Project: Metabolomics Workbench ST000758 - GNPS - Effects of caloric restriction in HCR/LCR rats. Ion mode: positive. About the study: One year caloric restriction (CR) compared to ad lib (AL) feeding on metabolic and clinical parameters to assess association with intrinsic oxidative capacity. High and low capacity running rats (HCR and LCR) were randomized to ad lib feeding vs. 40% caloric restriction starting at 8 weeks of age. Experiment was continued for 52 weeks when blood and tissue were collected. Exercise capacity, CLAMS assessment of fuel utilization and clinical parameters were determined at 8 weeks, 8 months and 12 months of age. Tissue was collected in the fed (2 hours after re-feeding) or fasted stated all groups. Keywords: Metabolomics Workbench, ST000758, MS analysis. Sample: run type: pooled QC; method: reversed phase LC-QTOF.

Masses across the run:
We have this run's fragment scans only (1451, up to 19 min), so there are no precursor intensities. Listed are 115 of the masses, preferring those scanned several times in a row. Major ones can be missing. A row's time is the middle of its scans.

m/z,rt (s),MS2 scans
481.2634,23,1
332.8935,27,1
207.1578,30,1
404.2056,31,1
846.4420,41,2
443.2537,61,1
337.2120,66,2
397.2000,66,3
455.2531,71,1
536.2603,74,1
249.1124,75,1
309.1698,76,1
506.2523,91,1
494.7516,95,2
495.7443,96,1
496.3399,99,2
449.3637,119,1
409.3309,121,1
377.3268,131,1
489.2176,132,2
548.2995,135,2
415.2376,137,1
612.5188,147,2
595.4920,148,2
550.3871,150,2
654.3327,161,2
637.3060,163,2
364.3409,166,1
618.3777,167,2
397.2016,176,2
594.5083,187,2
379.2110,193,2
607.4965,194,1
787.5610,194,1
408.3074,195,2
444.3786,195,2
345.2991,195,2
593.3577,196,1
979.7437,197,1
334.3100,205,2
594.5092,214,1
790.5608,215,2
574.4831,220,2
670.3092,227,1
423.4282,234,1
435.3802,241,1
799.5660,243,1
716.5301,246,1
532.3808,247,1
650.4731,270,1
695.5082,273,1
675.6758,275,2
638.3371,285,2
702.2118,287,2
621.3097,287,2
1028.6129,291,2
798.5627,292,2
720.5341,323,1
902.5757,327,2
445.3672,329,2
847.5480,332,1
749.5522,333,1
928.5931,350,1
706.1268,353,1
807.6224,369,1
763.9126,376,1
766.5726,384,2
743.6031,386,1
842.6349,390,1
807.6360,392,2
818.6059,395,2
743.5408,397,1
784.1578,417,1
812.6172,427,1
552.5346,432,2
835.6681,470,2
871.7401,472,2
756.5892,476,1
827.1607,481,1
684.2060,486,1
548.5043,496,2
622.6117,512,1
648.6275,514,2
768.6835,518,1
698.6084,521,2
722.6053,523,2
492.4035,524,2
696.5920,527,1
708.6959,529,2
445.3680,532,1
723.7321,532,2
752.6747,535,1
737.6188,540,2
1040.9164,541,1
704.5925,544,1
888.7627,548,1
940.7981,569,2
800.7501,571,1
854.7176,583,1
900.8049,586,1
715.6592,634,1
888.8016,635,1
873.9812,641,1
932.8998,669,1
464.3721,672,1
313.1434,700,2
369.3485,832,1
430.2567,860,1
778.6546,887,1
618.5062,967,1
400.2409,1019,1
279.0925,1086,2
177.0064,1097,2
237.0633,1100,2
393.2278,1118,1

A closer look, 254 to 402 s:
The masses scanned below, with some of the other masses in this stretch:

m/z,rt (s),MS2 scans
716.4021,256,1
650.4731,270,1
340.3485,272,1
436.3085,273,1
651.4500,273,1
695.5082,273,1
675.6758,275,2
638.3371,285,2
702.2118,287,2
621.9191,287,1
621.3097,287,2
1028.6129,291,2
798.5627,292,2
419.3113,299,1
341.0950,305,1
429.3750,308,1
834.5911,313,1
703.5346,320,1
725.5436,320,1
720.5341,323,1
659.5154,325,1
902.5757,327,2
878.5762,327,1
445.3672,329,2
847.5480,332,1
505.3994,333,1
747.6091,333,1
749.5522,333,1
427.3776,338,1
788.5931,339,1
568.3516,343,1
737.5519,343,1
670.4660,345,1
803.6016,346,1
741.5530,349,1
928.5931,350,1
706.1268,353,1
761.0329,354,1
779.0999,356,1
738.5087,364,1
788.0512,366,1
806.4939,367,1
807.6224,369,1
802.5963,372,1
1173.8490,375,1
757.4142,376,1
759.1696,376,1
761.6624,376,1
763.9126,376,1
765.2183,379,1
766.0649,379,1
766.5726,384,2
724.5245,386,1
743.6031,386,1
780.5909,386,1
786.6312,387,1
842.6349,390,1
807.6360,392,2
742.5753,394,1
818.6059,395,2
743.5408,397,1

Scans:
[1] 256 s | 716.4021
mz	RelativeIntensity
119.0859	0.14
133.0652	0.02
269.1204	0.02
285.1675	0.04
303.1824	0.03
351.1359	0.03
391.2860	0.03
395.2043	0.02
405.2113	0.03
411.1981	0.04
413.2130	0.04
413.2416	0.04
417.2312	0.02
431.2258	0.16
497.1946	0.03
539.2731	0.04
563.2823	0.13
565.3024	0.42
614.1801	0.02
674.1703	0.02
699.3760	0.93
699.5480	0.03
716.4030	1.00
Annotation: Mass differences fit NH3 to 699.3760. Low-mass fragments fit 119.0859 C9H11+. Formula candidates: C43H53F3N3O3+, score 0.09. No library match.

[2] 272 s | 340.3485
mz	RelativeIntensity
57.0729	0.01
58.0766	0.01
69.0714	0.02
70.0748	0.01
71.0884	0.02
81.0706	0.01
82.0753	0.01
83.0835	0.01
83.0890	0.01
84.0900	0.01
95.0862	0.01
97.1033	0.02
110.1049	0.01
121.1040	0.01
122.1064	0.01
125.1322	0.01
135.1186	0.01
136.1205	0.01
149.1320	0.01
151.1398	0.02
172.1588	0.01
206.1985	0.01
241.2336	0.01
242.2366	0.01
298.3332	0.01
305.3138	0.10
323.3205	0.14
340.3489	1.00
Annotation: Low-mass fragments fit 125.1322 C9H17+, 95.0862 C7H11+, 81.0706 C6H9+. No confident formula. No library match.

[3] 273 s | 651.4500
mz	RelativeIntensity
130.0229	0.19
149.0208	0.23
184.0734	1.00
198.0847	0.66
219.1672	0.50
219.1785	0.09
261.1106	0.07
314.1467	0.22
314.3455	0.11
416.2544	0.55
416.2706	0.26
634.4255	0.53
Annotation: Tentatively the lipid SM 31:6;O2 (C36H63N2O6P, [M+H]+).
Assigned peaks:
184.0734: C5H15NO4P+
416.2544: C21H39NO5P+
634.4255: C36H61NO6P+

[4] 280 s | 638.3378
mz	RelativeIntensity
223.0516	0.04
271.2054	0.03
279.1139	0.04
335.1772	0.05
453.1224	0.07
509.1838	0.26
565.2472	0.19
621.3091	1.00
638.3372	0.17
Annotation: Best ion formula, uncertain: C33H54NO7P2+.
Chance of each structure for C33H50O7P2 [M+NH4]+:
0.39 CC(C)(C)c1ccc(OP2OCC3(CO2)COP(=O)(Oc2ccc(C(C)(C)C)cc2C(C)(C)C)OC3)c(C(C)(C)C)c1
0.61 other
Assigned peaks:
335.1772: C19H28O3P+
453.1224: C21H27O7P2+
509.1838: C25H35O7P2+
565.2472: C29H43O7P2+
621.3091: C33H51O7P2+
638.3372: C33H54NO7P2+ (precursor)

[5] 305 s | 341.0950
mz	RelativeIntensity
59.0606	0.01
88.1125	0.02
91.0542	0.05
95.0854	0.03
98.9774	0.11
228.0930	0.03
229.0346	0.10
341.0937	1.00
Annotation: Low-mass fragments fit 95.0854 C7H11+, 91.0542 C7H7+, 88.1125 C5H14N+, 59.0606 C2H7N2+. Possible markers: 91.0542 (benzyl or tropylium). No confident formula. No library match.

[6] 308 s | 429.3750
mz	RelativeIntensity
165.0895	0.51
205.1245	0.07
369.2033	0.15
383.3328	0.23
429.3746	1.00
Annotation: The ion is C29H49O2+. A better scan would help confirm this.

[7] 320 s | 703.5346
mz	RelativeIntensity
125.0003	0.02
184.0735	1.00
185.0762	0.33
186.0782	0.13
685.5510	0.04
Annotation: Formula candidates: C38H76N2O7P+, score 0.09. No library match.

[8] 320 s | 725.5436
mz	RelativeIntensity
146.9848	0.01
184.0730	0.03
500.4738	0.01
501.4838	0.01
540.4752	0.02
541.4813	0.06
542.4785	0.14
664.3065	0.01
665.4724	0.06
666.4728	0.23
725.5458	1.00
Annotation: Tentatively the lipid SM 34:2;O2 (C39H77N2O6P, [M+Na]+). The selected precursor is its M+2 isotope peak.

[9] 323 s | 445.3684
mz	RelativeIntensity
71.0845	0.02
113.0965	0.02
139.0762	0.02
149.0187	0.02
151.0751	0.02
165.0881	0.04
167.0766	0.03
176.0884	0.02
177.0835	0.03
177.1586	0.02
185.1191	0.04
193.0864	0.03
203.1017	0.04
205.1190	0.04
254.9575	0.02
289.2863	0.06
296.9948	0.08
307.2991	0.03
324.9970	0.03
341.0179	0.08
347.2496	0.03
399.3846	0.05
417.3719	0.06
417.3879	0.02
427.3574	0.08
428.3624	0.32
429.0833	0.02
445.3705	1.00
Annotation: Best ion formula, uncertain: C29H49O3+.

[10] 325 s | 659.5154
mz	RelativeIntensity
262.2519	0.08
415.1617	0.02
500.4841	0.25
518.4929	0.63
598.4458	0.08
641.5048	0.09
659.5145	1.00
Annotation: Tentatively the lipid PE-Cer 34:2;O2 (C36H71N2O6P, [M+H]+).
Assigned peaks:
262.2519: C18H32N+
500.4841: C34H62NO+
518.4929: C34H64NO2+
598.4458: C33H63N2O5P+•
641.5048: C36H70N2O5P+
659.5145: C36H72N2O6P+ (precursor)

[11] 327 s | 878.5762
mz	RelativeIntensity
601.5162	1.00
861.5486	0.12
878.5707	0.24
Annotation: The ion is C45H85NO13P+. A better scan would help confirm this.

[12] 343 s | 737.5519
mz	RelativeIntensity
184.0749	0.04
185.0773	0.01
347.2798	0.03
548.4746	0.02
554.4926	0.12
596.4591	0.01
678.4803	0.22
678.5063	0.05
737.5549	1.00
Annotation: Ion C40H79N2NaO6P+, likely [M+Na]+ of C40H79N2O6P; structure open.
Assigned peaks:
184.0749: C12H10NO+
678.4803: C37H70NNaO6P+
737.5549: C40H79N2NaO6P+ (precursor)

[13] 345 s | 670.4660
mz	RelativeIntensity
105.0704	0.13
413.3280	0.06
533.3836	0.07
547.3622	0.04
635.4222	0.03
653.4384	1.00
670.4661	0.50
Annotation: Ion C40H64NO7+, likely [M+NH4]+ of C40H60O7; structure open.
Assigned peaks:
105.0704: C8H9+
413.3280: C24H45O5+
533.3836: C32H53O6+
547.3622: C32H51O7+
653.4384: C40H61O7+
670.4661: C40H64NO7+ (precursor)

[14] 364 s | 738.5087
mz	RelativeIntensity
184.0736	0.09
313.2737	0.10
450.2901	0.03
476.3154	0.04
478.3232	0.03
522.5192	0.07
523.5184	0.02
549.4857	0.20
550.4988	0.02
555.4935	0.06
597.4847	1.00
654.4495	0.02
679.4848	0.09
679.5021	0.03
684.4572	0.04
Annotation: The ion is C41H73NO8P+.

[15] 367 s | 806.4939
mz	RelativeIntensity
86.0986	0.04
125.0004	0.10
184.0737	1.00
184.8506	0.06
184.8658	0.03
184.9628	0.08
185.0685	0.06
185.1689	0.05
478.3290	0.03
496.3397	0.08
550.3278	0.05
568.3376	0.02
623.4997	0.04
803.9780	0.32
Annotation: Best ion formula, uncertain: C42H74NNaO10P+. Another ion of the same compound would help confirm this.

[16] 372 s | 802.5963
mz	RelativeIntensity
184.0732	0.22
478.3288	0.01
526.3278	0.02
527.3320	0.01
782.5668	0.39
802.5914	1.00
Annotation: Best ion formula, uncertain: C44H85NO9P+.

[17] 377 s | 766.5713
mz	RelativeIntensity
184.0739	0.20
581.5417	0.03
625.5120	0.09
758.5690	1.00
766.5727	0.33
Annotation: The ion is C44H81NO7P+. Some main peaks are unassigned, so the spectrum may be mixed.

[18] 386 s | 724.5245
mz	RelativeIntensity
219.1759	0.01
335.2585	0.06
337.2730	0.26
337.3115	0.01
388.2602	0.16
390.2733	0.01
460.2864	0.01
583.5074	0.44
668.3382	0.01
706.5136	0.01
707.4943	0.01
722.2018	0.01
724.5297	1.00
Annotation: Tentatively the lipid PE O-36:5 (C41H74NO7P, [M+H]+).
Assigned peaks:
335.2585: C21H35O3+
337.2730: C21H37O3+
388.2602: C20H39NO4P+
583.5074: C39H67O3+
724.5297: C41H75NO7P+ (precursor)

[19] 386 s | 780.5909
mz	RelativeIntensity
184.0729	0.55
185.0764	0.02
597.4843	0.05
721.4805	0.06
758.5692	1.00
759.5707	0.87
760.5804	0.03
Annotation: Precursor ion composition C45H83NO7P+; no structure assigned.
Assigned peaks:
184.0729: C5H15NO4P+
597.4843: C32H70O7P+

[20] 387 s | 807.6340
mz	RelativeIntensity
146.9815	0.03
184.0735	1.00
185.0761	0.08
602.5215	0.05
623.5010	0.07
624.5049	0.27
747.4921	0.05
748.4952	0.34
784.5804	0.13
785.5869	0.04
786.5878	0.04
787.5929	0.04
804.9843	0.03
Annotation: Tentatively the lipid SM 42:5;O2 (C47H87N2O6P, [M+H]+).
Assigned peaks:
184.0735: C5H15NO4P+

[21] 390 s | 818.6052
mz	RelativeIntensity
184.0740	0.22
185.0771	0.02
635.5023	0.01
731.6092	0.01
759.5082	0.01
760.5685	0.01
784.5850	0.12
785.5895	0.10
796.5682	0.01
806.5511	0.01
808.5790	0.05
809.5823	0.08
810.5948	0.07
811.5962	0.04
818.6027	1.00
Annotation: Level 3: PC O-40:7 | C48H84NO7P | [M+H]+. Sum composition; the individual chains are not resolved.
Assigned peaks:
184.0740: C5H15NO4P+
731.6092: C46H84O4P+
760.5685: C45H79NO6P+
818.6027: C48H85NO7P+ (precursor)

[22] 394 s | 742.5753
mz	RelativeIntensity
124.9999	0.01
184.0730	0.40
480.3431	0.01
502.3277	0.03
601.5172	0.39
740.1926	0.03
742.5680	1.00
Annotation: Level 3: PC O-34:3 | C42H80NO7P | [M+H]+. Only the total of carbons and double bonds is known.
Assigned peaks:
184.0730: C5H15NO4P+
502.3277: C26H49NO6P+
601.5172: C39H69O4+
742.5680: C42H81NO7P+ (precursor)

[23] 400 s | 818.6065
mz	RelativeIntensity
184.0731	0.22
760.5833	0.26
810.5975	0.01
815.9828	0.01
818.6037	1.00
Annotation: Best ion formula, uncertain: C48H85NO7P+. A better scan would help confirm this.

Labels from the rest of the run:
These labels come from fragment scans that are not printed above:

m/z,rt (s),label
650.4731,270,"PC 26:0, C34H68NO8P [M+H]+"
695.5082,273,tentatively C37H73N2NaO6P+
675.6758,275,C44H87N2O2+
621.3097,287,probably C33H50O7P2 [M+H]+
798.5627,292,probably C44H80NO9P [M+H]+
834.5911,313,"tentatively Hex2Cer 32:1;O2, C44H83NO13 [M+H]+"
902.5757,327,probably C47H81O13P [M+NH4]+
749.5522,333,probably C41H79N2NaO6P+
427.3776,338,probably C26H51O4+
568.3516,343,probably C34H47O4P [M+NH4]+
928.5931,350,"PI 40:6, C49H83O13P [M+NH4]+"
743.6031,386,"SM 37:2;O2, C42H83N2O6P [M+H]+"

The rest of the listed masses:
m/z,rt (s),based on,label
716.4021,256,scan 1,not assigned
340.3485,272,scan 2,not assigned
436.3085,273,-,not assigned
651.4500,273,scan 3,"tentatively SM 31:6;O2, C36H63N2O6P [M+H]+"
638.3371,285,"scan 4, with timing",probably [M+NH4]+ of the molecule that gives 621.3097 (C33H50O7P2)
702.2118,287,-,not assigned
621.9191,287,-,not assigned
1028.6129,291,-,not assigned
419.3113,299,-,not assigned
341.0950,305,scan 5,not assigned
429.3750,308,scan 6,probably C29H49O2+
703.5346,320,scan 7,not assigned
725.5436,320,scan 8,perhaps an isotope peak of C39H77N2NaO6P+
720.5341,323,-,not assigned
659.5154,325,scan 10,"tentatively PE-Cer 34:2;O2, C36H71N2O6P [M+H]+"
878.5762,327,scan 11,probably C45H85NO13P+
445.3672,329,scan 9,tentatively C29H49O3+
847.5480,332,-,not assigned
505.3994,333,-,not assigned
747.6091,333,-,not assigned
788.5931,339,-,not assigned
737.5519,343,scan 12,probably C40H79N2O6P [M+Na]+
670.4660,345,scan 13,probably C40H60O7 [M+NH4]+
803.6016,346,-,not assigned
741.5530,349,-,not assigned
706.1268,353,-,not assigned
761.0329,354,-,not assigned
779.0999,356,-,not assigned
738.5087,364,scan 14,probably C41H73NO8P+
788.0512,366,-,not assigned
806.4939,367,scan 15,tentatively C42H74NNaO10P+
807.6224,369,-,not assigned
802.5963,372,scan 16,tentatively C44H85NO9P+
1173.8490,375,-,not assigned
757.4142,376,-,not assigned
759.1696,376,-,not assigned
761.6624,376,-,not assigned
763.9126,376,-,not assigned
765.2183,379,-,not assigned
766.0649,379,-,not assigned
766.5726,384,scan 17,probably C44H81NO7P+ (the spectrum may be mixed)
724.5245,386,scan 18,"tentatively PE O-36:5, C41H74NO7P [M+H]+"
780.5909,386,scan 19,C45H83NO7P+
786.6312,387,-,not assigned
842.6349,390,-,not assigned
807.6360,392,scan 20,"tentatively SM 42:5;O2, C47H87N2O6P [M+H]+"
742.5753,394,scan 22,"PC O-34:3, C42H80NO7P [M+H]+"
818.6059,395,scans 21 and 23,"PC O-40:7, C48H84NO7P [M+H]+"
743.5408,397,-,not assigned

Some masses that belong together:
- At 287 s, 2 masses probably come from one molecule, C33H50O7P2: 621.3097 [M+H]+ and 638.3371 [M+NH4]+.